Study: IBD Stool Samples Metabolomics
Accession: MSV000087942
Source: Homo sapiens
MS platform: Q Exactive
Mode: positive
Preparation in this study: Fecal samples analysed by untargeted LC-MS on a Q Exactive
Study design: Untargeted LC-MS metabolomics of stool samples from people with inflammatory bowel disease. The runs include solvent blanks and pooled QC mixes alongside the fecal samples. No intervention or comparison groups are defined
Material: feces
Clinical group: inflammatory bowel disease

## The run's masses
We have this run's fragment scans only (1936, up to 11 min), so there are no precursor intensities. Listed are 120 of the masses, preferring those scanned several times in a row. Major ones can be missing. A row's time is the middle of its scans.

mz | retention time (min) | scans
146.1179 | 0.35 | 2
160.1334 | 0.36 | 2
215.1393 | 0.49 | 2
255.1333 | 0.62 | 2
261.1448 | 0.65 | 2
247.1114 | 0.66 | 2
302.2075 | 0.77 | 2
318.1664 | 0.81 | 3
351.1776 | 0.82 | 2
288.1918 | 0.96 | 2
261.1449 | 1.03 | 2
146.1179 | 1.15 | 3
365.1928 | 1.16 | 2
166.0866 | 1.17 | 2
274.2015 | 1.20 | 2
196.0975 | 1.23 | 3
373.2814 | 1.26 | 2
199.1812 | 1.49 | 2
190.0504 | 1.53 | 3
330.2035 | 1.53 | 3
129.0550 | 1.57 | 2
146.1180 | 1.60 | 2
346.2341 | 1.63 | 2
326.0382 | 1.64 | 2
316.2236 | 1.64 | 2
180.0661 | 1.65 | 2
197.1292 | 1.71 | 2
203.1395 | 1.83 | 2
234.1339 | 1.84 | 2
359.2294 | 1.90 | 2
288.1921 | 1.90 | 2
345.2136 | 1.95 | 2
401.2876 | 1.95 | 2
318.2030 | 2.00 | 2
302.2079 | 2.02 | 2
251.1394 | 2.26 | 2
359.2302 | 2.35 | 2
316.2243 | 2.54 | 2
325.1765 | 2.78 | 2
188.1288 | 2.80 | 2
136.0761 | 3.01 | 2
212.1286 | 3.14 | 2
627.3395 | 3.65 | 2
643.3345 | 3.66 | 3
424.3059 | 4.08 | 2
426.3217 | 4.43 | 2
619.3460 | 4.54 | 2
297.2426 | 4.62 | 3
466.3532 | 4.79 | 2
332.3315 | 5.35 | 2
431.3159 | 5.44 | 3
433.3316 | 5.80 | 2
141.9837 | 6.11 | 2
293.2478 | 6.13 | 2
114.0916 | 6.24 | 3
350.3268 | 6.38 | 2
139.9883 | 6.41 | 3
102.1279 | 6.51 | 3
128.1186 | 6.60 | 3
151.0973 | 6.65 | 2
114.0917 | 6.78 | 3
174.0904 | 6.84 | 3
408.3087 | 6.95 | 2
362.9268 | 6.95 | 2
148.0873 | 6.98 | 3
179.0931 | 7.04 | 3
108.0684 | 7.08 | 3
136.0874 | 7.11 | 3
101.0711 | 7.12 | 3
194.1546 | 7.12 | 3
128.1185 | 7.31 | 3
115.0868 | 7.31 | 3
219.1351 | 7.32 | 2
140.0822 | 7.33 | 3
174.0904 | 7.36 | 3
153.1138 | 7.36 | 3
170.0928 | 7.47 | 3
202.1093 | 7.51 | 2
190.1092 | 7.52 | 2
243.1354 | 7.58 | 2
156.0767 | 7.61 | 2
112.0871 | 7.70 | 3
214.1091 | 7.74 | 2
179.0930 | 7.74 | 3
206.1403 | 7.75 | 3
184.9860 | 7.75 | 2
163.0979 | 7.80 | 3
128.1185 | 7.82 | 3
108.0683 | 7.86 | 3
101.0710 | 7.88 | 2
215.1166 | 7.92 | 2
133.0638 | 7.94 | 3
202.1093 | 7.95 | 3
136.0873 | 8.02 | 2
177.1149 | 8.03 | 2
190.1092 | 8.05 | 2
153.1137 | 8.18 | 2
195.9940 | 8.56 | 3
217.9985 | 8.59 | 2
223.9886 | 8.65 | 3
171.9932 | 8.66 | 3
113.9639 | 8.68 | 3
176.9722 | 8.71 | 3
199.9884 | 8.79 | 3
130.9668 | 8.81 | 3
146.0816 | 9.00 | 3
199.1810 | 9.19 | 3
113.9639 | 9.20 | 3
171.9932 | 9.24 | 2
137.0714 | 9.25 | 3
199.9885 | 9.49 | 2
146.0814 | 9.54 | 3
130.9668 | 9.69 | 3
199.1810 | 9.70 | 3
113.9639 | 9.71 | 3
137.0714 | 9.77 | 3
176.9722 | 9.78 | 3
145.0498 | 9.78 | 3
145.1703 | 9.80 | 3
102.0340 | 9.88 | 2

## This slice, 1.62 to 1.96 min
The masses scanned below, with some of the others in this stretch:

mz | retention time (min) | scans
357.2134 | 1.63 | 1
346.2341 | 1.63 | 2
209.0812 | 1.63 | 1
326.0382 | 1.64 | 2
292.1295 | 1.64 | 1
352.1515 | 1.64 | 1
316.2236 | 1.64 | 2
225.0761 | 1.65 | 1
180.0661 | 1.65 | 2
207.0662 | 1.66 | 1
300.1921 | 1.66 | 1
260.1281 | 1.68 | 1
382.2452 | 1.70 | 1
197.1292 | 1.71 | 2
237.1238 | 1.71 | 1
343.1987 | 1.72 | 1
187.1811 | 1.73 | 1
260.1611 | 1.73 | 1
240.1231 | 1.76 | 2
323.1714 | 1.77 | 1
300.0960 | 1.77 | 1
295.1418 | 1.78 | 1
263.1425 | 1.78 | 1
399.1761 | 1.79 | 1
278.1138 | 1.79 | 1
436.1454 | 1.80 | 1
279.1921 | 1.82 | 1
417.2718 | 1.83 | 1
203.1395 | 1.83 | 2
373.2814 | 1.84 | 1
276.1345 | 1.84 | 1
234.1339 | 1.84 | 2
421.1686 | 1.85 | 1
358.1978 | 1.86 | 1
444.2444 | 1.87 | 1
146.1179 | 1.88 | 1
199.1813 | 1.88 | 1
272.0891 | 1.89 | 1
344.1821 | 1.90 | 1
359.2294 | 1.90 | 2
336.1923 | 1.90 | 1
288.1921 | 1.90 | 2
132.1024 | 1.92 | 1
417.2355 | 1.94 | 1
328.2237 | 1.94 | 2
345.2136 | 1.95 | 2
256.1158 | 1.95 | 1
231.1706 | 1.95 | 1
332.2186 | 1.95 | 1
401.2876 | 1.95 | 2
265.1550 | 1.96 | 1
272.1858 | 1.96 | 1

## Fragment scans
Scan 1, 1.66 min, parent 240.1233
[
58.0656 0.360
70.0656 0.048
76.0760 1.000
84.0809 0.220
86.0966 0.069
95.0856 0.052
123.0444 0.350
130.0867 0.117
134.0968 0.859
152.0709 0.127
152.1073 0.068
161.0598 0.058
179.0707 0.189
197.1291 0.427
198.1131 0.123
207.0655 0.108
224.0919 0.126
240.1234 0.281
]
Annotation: The ion is C12H18NO4+. (p = 0.94).
Annotated peaks:
58.0656 C3H8N+
70.0656 C4H8N+
76.0760 C3H10NO+
84.0809 C5H10N+
86.0966 C5H12N+
95.0856 C7H11+
123.0444 C7H7O2+
130.0867 C6H12NO2+
134.0968 C9H12N+
152.0709 C8H10NO2+ (loss of C4H8O2)
152.1073 C9H14NO+ (loss of C3H4O3)
161.0598 C10H9O2+
179.0707 C10H11O3+ (loss of C2H7NO)
198.1131 C10H16NO3+ (loss of C2H2O)
224.0919 C11H14NO4+ (loss of CH4)
240.1234 C12H18NO4+ (precursor)

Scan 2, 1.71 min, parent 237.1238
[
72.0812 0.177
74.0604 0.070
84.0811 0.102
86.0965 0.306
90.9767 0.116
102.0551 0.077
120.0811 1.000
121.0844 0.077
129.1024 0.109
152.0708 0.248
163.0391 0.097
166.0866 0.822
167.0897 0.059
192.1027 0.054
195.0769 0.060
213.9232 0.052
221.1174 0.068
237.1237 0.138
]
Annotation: Tentatively Ala-phe, CC(N)C(=O)NC(Cc1ccccc1)C(=O)O or a related isomer (C12H16N2O3, [M+H]+). (p = 0.59).
Annotated peaks:
72.0812 C4H10N+
74.0604 C3H8NO+
84.0811 C5H10N+
86.0965 C5H12N+
102.0551 C4H8NO2+
120.0811 C8H10N+
129.1024 C6H13N2O+
152.0708 C8H10NO2+ (loss of C4H7NO)
163.0391 C9H7O3+ (loss of C3H10N2)
166.0866 C9H12NO2+ (loss of C3H5NO)
192.1027 C11H14NO2+ (loss of CH3NO)
195.0769 C9H11N2O3+ (loss of C3H6)
237.1237 C12H17N2O3+ (precursor)
Structure candidates for C12H16N2O3 [M+H]+, most likely first:
Ala-phe, CC(N)C(=O)NC(Cc1ccccc1)C(=O)O 0.43
other 0.57

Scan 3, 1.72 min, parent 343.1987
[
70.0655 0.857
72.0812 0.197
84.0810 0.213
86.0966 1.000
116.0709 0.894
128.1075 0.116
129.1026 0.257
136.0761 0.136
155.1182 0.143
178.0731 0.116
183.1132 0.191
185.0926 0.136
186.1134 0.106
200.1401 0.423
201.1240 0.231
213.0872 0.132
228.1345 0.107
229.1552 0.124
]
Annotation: Ion C15H27N4O5+, likely [M+H]+ of C15H26N4O5; structure open. (p = 0.97). Class: Carboxylic acids and derivatives.
Annotated peaks:
70.0655 C4H8N+
72.0812 C4H10N+
84.0810 C5H10N+
86.0966 C5H12N+
116.0709 C5H10NO2+
128.1075 C7H14NO+
129.1026 C6H13N2O+
136.0761 C8H10NO+
155.1182 C8H15N2O+
178.0731 C9H10N2O2+•
183.1132 C9H15N2O2+
185.0926 C8H13N2O3+
186.1134 C9H16NO3+
200.1401 C9H18N3O2+
201.1240 C9H17N2O3+
213.0872 C9H13N2O4+
228.1345 C10H18N3O3+
229.1552 C11H21N2O3+
Structure candidates for C15H26N4O5 [M+H]+, most likely first:
Asn-Ile-Pro, CCC(C)C(NC(=O)C(N)CC(N)=O)C(=O)N1CCCC1C(=O)O 0.14
Asn-Leu-Pro, CC(C)CC(NC(=O)C(N)CC(N)=O)C(=O)N1CCCC1C(=O)O 0.03
other 0.83

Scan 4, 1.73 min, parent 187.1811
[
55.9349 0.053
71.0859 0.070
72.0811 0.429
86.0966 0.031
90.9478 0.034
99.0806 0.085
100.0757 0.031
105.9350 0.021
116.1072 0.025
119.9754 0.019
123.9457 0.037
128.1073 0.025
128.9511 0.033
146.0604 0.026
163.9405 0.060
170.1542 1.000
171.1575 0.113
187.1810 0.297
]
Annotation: C10H22N2O, seen as [M+H]+. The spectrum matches putrescine-C6:0, CCCCCC(=O)NCCCCN (MSI level 2).
Annotated peaks:
71.0859 C5H11+ (*CCCCC)
72.0811 C4H10N+ (*CCCCN)
99.0806 C6H11O+ (*C(=O)CCCCC)
116.1072 C6H14NO+ (*NC(=O)CCCCC)
128.1073 C7H14NO+ (*CNC(=O)CCCCC)
170.1542 C10H20NO+ (loss of NH3)
187.1810 C10H23N2O+ (precursor)

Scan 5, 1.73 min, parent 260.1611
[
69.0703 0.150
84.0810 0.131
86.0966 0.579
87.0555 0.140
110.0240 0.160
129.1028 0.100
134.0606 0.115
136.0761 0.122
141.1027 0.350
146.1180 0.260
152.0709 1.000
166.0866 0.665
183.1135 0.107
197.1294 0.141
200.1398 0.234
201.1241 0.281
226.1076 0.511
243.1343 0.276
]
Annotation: Ion C11H22N3O4+, likely [M+H]+ of C11H21N3O4; structure open. (p = 0.94).
Annotated peaks:
69.0703 C5H9+
84.0810 C5H10N+
86.0966 C5H12N+
87.0555 C3H7N2O+
110.0240 C5H4NO2+
129.1028 C6H13N2O+
134.0606 C8H8NO+
136.0761 C8H10NO+
141.1027 C7H13N2O+
146.1180 C7H16NO2+
152.0709 C8H10NO2+
166.0866 C9H12NO2+
183.1135 C9H15N2O2+ (loss of C2H7NO2)
197.1294 C10H17N2O2+ (loss of CH5NO2)
200.1398 C9H18N3O2+ (loss of C2H4O2)
201.1241 C9H17N2O3+ (loss of C2H5NO)
243.1343 C11H19N2O4+ (loss of NH3)
Structure candidates for C11H21N3O4 [M+H]+, most likely first:
CCC(C)C(NC(=O)C(N)CC(N)=O)C(=O)OC (in silico) 0.10
other 0.90

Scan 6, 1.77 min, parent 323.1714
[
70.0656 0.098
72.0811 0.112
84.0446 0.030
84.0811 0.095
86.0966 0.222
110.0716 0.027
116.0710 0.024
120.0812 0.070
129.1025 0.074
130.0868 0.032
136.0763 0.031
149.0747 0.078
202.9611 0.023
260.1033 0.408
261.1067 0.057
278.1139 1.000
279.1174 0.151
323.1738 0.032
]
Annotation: Ion C15H23N4O4+, likely [M+H]+ of C15H22N4O4; structure open. A better scan would help confirm this. (p = 0.74).
Annotated peaks:
70.0656 C4H8N+
72.0811 C4H10N+
84.0811 C5H10N+
86.0966 C5H12N+
120.0812 C8H10N+
129.1025 C6H13N2O+
260.1033 C13H14N3O3+
278.1139 C13H16N3O4+ (loss of C2H7N)
323.1738 C15H23N4O4+ (precursor)

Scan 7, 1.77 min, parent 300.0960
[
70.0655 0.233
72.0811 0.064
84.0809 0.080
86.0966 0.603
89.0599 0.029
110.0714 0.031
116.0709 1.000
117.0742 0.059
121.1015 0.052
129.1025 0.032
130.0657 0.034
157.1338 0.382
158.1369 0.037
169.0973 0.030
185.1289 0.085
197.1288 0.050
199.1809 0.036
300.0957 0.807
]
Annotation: Ion C13H15N3NaO4+, likely [M+Na]+ of C13H15N3O4; structure open. Another ion of the same compound would help confirm this. (p = 0.72).
Annotated peaks:
70.0655 C4H8N+
72.0811 C4H10N+
84.0809 C5H10N+
86.0966 C5H12N+
116.0709 C5H10NO2+
121.1015 C9H13+
300.0957 C13H15N3NaO4+ (precursor)

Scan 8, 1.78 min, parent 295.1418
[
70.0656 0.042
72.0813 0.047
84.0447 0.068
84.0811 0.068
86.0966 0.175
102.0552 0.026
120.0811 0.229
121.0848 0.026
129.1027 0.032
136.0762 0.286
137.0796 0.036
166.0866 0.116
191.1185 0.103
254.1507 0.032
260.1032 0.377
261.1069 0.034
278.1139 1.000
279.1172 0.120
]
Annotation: Elutes with scan 7, and together they fit one molecule, C13H15N3O4, as [M+Na]+ there and [M+NH4]+ here. Going by this scan only: By mass alone: 136.0762 C8H10NO+, 120.0811 C8H10N+, 86.0966 C5H12N+, 84.0811 C5H10N+, 84.0447 C4H6NO+. No formula scored well. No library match.

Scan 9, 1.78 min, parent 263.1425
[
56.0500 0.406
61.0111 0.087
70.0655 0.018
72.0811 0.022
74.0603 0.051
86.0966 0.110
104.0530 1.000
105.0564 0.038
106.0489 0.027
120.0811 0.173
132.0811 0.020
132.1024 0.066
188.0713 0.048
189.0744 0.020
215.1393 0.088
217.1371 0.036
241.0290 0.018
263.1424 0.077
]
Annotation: Ion C11H23N2O3S+, likely [M+H]+ of C11H22N2O3S; structure open. (p = 0.97). Class: Carboxylic acids and derivatives.
Annotated peaks:
56.0500 C3H6N+
61.0111 C2H5S+
74.0603 C3H8NO+
86.0966 C5H12N+
104.0530 C4H10NS+
120.0811 C8H10N+
132.1024 C6H14NO2+
215.1393 C10H19N2O3+ (loss of CH4S)
263.1424 C11H23N2O3S+ (precursor)

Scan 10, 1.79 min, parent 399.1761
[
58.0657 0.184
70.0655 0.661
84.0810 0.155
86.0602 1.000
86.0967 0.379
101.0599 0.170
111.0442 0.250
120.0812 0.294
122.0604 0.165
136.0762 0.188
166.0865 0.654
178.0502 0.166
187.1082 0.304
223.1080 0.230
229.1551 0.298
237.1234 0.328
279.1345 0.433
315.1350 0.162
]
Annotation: Ion C18H27N2O8+, likely [M+H]+ of C18H26N2O8; structure open. (p = 0.83).
Annotated peaks:
58.0657 C3H8N+
70.0655 C4H8N+
84.0810 C5H10N+
86.0602 C4H8NO+
86.0967 C5H12N+
101.0599 C5H9O2+
111.0442 C6H7O2+
120.0812 C8H10N+
122.0604 C7H8NO+
136.0762 C8H10NO+
166.0865 C9H12NO2+
178.0502 C9H8NO3+
187.1082 C8H15N2O3+
223.1080 C11H15N2O3+
229.1551 C11H21N2O3+
237.1234 C12H17N2O3+
279.1345 C14H19N2O4+
315.1350 C17H19N2O4+
Structure candidates for C18H26N2O8 [M+H]+, most likely first:
CC(NC1OC(CO)C(O)C(O)C1O)C(=O)NC(Cc1ccccc1)C(=O)O (in silico) 0.12
other 0.88

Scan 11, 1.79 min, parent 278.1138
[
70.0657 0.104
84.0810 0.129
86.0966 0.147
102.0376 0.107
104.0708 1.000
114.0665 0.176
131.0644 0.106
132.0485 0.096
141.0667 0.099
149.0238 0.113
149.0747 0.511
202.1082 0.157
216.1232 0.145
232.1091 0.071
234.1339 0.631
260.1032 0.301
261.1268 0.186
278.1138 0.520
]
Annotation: Comes out with scan 7, and the two masses fit one molecule, C13H15N3O4, as [M+Na]+ there and [M+H]+ here. That would make the ion C13H16N3O4+.
Annotated peaks:
70.0657 C4H8N+
84.0810 C5H10N+
86.0966 C5H12N+
104.0708 C4H10NO2+
114.0665 C4H8N3O+
141.0667 C6H9N2O2+
149.0238 C8H5O3+
232.1091 C12H14N3O2+ (loss of CH2O2)
260.1032 C13H14N3O3+ (loss of H2O)
278.1138 C13H16N3O4+ (precursor)

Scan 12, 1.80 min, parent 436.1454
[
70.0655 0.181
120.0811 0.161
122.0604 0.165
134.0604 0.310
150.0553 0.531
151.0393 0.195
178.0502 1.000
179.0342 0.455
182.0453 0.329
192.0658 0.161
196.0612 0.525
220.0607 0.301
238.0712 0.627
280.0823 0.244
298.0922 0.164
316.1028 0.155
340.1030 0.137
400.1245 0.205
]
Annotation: The ion is C17H26NO12+. (p = 1.00).
Annotated peaks:
70.0655 C4H8N+
120.0811 C8H10N+
122.0604 C7H8NO+
134.0604 C8H8NO+
150.0553 C8H8NO2+
151.0393 C8H7O3+
178.0502 C9H8NO3+
179.0342 C9H7O4+
182.0453 C8H8NO4+
192.0658 C10H10NO3+
196.0612 C9H10NO4+
220.0607 C11H10NO4+
238.0712 C11H12NO5+
298.0922 C13H16NO7+
316.1028 C13H18NO8+
340.1030 C15H18NO8+
400.1245 C17H22NO10+ (loss of 2 H2O)

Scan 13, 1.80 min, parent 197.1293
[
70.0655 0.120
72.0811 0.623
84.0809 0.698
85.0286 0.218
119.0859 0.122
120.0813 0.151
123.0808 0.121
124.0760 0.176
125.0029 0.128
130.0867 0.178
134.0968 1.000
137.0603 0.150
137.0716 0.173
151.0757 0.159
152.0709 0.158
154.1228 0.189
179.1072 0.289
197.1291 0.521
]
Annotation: Losses from the precursor: HNCO to 154.1228, C2H7N to 152.0709. By mass alone: 154.1228 C9H16NO+, 152.0709 C8H10NO2+, 151.0757 C9H11O2+, 137.0716 C7H9N2O+, 137.0603 C8H9O2+, 134.0968 C9H12N+, 130.0867 C6H12NO2+, 124.0760 C7H10NO+, 123.0808 C8H11O+, 120.0813 C8H10N+, 119.0859 C9H11+, 85.0286 C4H5O2+, 84.0809 C5H10N+, 72.0811 C4H10N+, 70.0655 C4H8N+. Ranked ion formulas (unconfirmed): C10H17N2O2+, score 0.36. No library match.

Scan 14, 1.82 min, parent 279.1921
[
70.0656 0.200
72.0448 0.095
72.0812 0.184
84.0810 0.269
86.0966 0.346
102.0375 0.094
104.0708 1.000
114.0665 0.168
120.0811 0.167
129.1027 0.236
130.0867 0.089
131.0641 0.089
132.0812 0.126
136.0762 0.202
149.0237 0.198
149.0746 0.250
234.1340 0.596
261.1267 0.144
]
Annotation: Losses from the precursor: C2H7N to 234.1340. By mass alone: 130.0867 C6H12NO2+, 129.1027 C6H13N2O+, 114.0665 C4H8N3O+, 104.0708 C4H10NO2+, 86.0966 C5H12N+, 84.0810 C5H10N+, 72.0812 C4H10N+, 72.0448 C3H6NO+, 70.0656 C4H8N+. Ranked ion formulas (unconfirmed): C12H27N2O5+, score 0.16. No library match.

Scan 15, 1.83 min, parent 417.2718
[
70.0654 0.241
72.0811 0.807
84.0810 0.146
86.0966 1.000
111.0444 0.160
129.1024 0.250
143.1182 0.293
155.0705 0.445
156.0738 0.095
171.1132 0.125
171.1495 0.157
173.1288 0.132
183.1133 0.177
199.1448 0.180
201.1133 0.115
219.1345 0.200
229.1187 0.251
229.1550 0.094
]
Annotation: By mass alone: 173.1288 C8H17N2O2+, 171.1495 C9H19N2O+, 171.1132 C8H15N2O2+, 155.0705 C8H11O3+, 143.1182 C7H15N2O+, 129.1024 C6H13N2O+, 111.0444 C6H7O2+, 86.0966 C5H12N+, 84.0810 C5H10N+, 72.0811 C4H10N+, 70.0654 C4H8N+. Ranked ion formulas (unconfirmed): C19H37N4O6+, score 0.25. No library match.

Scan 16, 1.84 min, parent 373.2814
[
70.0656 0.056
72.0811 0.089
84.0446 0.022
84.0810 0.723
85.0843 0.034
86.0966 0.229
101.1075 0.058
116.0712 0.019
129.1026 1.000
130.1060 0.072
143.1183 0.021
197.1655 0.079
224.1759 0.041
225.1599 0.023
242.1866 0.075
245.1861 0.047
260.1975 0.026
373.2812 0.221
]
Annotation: Tentatively Lys-Ile-Leu, CCC(C)C(NC(=O)C(N)CCCCN)C(=O)NC(CC(C)C)C(=O)O or a related isomer (C18H36N4O4, [M+H]+). (p = 0.52).
Annotated peaks:
70.0656 C4H8N+
72.0811 C4H10N+
84.0810 C5H10N+
86.0966 C5H12N+
101.1075 C5H13N2+
129.1026 C6H13N2O+
197.1655 C11H21N2O+
224.1759 C12H22N3O+
242.1866 C12H24N3O2+
245.1861 C12H25N2O3+
373.2812 C18H37N4O4+ (precursor)

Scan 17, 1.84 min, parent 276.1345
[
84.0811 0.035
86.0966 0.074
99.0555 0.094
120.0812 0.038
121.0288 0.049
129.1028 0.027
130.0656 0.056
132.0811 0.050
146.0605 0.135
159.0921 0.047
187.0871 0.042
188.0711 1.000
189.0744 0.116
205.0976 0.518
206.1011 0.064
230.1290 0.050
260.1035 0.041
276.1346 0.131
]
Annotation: [M+H]+ of C14H17N3O3; probably Alanyl-tryptophan, CC(N)C(=O)NC(Cc1c[nH]c2ccccc12)C(=O)O or a near isomer. (p = 0.73).
Annotated peaks:
86.0966 C5H12N+
99.0555 C4H7N2O+
121.0288 C7H5O2+
130.0656 C9H8N+
132.0811 C9H10N+
146.0605 C9H8NO+
159.0921 C10H11N2+
187.0871 C11H11N2O+ (loss of C3H7NO2)
188.0711 C11H10NO2+ (loss of C3H8N2O)
205.0976 C11H13N2O2+ (loss of C3H5NO)
230.1290 C13H16N3O+ (loss of CH2O2)
260.1035 C13H14N3O3+ (loss of CH4)
276.1346 C14H18N3O3+ (precursor)

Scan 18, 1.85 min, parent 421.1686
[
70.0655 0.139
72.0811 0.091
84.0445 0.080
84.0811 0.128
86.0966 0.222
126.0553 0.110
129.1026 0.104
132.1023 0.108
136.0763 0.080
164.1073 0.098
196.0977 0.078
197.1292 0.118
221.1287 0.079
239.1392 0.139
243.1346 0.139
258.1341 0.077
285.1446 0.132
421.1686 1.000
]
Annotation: Ranked ion formulas (unconfirmed): C14H25N6O9+, score 0.58. If right, neutral C14H24N6O9, [M+H]+. Under C14H25N6O9+: fragments: 243.1346 C11H19N2O4+, 239.1392 C12H19N2O3+, 221.1287 C12H17N2O2+, 197.1292 C10H17N2O2+, 196.0977 C10H14NO3+, 164.1073 C10H14NO+, 136.0763 C8H10NO+, 132.1023 C6H14NO2+, 129.1026 C6H13N2O+, 126.0553 C6H8NO2+, 86.0966 C5H12N+, 84.0811 C5H10N+, 84.0445 C4H6NO+, 72.0811 C4H10N+, 70.0655 C4H8N+. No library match.

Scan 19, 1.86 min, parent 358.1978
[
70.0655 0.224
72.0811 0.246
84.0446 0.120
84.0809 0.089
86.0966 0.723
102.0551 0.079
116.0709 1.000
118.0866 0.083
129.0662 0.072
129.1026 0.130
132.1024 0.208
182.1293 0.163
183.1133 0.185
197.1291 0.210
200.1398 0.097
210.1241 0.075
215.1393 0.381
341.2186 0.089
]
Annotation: Tentatively Glu-Leu-Pro, CC(C)CC(NC(=O)C(N)CCC(=O)O)C(=O)N1CCCC1C(=O)O or a related isomer (C16H27N3O6, [M+H]+). (p = 0.52). Class: Carboxylic acids and derivatives.
Annotated peaks:
70.0655 C4H8N+
72.0811 C4H10N+
84.0446 C4H6NO+
84.0809 C5H10N+
86.0966 C5H12N+
102.0551 C4H8NO2+
116.0709 C5H10NO2+
118.0866 C5H12NO2+
129.0662 C5H9N2O2+
129.1026 C6H13N2O+
132.1024 C6H14NO2+
182.1293 C9H16N3O+
183.1133 C9H15N2O2+
197.1291 C10H17N2O2+
200.1398 C9H18N3O2+
210.1241 C10H16N3O2+
215.1393 C10H19N2O3+
Structure candidates for C16H27N3O6 [M+H]+, most likely first:
Glu-Leu-Pro, CC(C)CC(NC(=O)C(N)CCC(=O)O)C(=O)N1CCCC1C(=O)O 0.40
Glu-Ile-Pro, CCC(C)C(NC(=O)C(N)CCC(=O)O)C(=O)N1CCCC1C(=O)O 0.05
other 0.55

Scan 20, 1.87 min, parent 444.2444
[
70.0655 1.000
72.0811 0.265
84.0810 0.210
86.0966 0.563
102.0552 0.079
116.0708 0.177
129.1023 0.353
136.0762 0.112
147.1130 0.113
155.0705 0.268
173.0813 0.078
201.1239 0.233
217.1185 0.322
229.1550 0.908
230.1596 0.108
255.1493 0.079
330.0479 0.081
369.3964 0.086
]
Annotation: The ion is C18H38NO11+. A better scan would help confirm this. (p = 0.93).
Annotated peaks:
155.0705 C8H11O3+
173.0813 C8H13O4+

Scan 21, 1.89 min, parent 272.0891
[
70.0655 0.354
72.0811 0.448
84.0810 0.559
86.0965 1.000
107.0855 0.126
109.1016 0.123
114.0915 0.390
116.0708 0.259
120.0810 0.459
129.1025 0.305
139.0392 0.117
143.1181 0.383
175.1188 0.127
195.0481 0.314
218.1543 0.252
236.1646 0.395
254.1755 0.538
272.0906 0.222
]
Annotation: Best ion formula, uncertain: C13H15NNaO4+. Another ion of the same compound would help confirm this. (p = 0.87).
Annotated peaks:
70.0655 C4H8N+
72.0811 C4H10N+
84.0810 C5H10N+
86.0965 C5H12N+
107.0855 C8H11+
109.1016 C8H13+
114.0915 C6H12NO+
116.0708 C5H10NO2+
120.0810 C8H10N+
139.0392 C7H7O3+
272.0906 C13H15NNaO4+ (precursor)

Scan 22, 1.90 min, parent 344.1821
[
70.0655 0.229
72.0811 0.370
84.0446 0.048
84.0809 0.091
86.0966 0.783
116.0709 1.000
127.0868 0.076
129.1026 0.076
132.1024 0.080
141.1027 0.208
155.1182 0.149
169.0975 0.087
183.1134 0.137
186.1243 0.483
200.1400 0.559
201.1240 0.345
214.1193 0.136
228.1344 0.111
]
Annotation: Tentatively Asp-Leu-Pro, CC(C)CC(NC(=O)C(N)CC(=O)O)C(=O)N1CCCC1C(=O)O or a related isomer (C15H25N3O6, [M+H]+). (p = 0.51).
Annotated peaks:
70.0655 C4H8N+
72.0811 C4H10N+
84.0446 C4H6NO+
84.0809 C5H10N+
86.0966 C5H12N+
116.0709 C5H10NO2+
127.0868 C6H11N2O+
129.1026 C6H13N2O+
132.1024 C6H14NO2+
141.1027 C7H13N2O+
155.1182 C8H15N2O+
169.0975 C8H13N2O2+
183.1134 C9H15N2O2+
186.1243 C8H16N3O2+
200.1400 C9H18N3O2+
201.1240 C9H17N2O3+
214.1193 C9H16N3O3+
228.1344 C10H18N3O3+

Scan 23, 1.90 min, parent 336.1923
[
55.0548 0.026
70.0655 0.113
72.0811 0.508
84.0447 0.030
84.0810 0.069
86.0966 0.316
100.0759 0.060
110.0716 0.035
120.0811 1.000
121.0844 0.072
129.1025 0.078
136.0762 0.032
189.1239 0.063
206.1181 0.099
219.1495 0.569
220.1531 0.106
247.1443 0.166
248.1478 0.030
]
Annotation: Ion C17H26N3O4+, likely [M+H]+ of C17H25N3O4; structure open. (p = 0.98).
Annotated peaks:
70.0655 C4H8N+
72.0811 C4H10N+
84.0810 C5H10N+
86.0966 C5H12N+
100.0759 C5H10NO+
120.0811 C8H10N+
129.1025 C6H13N2O+
189.1239 C8H17N2O3+
206.1181 C12H16NO2+
219.1495 C13H19N2O+
247.1443 C14H19N2O2+ (loss of C3H7NO2)
Structure candidates for C17H25N3O4 [M+H]+, most likely first:
Phe-Val-Ala, CC(NC(=O)C(NC(=O)C(N)Cc1ccccc1)C(C)C)C(=O)O 0.45
Phe-Ala-Val, CC(NC(=O)C(N)Cc1ccccc1)C(=O)NC(C(=O)O)C(C)C 0.08
other 0.47

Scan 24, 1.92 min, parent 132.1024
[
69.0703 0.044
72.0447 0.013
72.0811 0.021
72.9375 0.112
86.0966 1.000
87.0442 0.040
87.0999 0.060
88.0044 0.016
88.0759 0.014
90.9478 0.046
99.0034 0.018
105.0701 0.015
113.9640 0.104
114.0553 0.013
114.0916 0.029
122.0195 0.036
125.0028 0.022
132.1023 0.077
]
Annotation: The ion is C6H14NO2+. Possibly formed in the source. (p = 1.00).
Annotated peaks:
69.0703 C5H9+ (loss of CH5NO2)
86.0966 C5H12N+ (loss of CH2O2)
87.0442 C4H7O2+ (loss of C2H7N)
132.1023 C6H14NO2+ (precursor)

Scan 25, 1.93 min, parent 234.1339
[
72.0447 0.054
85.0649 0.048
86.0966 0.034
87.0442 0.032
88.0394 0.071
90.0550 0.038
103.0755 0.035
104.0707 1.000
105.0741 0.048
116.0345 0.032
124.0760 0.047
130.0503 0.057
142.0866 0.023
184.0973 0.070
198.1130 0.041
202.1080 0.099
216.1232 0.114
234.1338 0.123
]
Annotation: [M+H]+ of C10H19NO5; best candidate, uncertain: Methyl pantothenate, COC(=O)CCNC(=O)C(O)C(C)(C)CO. (p = 0.65). Class: Carboxylic acids and derivatives.
Annotated peaks:
72.0447 C3H6NO+
85.0649 C5H9O+
88.0394 C3H6NO2+
104.0707 C4H10NO2+
124.0760 C7H10NO+
130.0503 C5H8NO3+
184.0973 C9H14NO3+
198.1130 C10H16NO3+ (loss of 2 H2O)
202.1080 C9H16NO4+ (loss of CH4O)
216.1232 C10H18NO4+ (loss of H2O)
234.1338 C10H20NO5+ (precursor)
Structure candidates for C10H19NO5 [M+H]+, most likely first:
Methyl pantothenate, COC(=O)CCNC(=O)C(O)C(C)(C)CO 0.65
other 0.35

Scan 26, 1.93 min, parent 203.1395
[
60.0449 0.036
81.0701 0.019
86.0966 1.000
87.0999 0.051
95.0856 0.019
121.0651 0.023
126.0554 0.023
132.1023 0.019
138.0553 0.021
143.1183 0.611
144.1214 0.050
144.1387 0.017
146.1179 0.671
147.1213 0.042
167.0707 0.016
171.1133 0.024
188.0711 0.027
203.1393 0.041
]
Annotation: Tentatively methyl (2S)-2-[(2-aminoacetyl)amino]-4-methylpentanoate, COC(=O)C(CC(C)C)NC(=O)CN or a related isomer (C9H18N2O3, [M+H]+). (p = 0.65).
Annotated peaks:
86.0966 C5H12N+
143.1183 C7H15N2O+ (loss of C2H4O2)
146.1179 C7H16NO2+ (loss of C2H3NO)
203.1393 C9H19N2O3+ (precursor)

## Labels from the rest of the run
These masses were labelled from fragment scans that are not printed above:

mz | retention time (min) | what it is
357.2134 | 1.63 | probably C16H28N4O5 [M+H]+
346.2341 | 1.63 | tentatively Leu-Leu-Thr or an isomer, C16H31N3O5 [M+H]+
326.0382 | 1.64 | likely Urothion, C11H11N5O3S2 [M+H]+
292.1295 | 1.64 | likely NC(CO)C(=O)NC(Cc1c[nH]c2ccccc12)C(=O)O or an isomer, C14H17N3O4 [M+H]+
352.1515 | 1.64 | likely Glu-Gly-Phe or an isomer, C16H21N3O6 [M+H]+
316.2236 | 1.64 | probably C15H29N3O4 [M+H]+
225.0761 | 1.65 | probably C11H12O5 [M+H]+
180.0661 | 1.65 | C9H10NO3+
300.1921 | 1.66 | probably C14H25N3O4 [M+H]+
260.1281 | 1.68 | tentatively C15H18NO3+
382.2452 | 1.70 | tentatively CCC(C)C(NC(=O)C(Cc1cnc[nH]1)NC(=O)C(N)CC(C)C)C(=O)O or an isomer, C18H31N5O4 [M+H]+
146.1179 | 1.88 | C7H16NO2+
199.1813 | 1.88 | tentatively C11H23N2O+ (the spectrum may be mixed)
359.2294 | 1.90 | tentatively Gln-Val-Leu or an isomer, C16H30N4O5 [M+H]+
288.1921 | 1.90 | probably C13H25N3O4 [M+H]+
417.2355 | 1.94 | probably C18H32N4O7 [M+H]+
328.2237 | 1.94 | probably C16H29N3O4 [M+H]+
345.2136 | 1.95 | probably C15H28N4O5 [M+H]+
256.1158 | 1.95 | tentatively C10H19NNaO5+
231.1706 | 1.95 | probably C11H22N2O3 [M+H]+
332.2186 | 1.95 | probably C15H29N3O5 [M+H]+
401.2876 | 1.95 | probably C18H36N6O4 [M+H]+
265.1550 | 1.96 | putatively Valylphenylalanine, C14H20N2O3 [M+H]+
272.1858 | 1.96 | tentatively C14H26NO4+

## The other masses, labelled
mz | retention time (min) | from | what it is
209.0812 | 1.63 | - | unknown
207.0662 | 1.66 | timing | probably [M+H-H2O]+ of the molecule that gives 225.0761 (C11H12O5)
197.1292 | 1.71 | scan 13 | unknown
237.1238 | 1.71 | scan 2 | tentatively Ala-phe or an isomer, C12H16N2O3 [M+H]+
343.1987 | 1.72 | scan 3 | probably C15H26N4O5 [M+H]+
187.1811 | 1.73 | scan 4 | putatively putrescine-C6:0, C10H22N2O [M+H]+
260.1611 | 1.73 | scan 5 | probably C11H21N3O4 [M+H]+
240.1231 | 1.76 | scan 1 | C12H18NO4+
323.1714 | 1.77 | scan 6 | probably C15H22N4O4 [M+H]+
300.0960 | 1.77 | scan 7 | probably C13H15N3O4 [M+Na]+
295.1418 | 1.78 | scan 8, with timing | probably [M+NH4]+ of the molecule that gives 300.0960 (C13H15N3O4)
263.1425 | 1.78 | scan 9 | probably C11H22N2O3S [M+H]+
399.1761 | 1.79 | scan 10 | probably C18H26N2O8 [M+H]+
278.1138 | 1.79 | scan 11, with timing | probably [M+H]+ of the molecule that gives 300.0960 (C13H15N3O4)
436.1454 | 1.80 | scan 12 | C17H26NO12+
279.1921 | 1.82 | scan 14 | unknown
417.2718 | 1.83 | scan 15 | unknown
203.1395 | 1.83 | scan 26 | tentatively methyl (2S)-2-[(2-aminoacetyl)amino]-4-methylpentanoate or an isomer, C9H18N2O3 [M+H]+
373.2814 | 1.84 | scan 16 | tentatively Lys-Ile-Leu or an isomer, C18H36N4O4 [M+H]+
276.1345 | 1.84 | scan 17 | likely Alanyl-tryptophan or an isomer, C14H17N3O3 [M+H]+
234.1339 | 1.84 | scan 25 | tentatively Methyl pantothenate, C10H19NO5 [M+H]+
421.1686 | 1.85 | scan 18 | unknown
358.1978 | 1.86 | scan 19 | tentatively Glu-Leu-Pro or an isomer, C16H27N3O6 [M+H]+
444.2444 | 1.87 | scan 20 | probably C18H38NO11+
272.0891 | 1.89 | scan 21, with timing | tentatively C13H15NNaO4+, though it may just be [M+K]+ of the molecule that gives 234.1339 (tentatively Methyl pantothenate)
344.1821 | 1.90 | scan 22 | tentatively Asp-Leu-Pro or an isomer, C15H25N3O6 [M+H]+
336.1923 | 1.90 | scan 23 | probably C17H25N3O4 [M+H]+
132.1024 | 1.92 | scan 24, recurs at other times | C6H14NO2+ (perhaps background, or a peak's tail)

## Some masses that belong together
- At 1.65 min, 2 masses probably come from one molecule, C11H12O5: 225.0761 [M+H]+ and 207.0662 [M+H-H2O]+.
- At 1.77 min, 3 masses probably come from one molecule, C13H15N3O4: 300.0960 [M+Na]+, 278.1138 [M+H]+ and 295.1418 [M+NH4]+.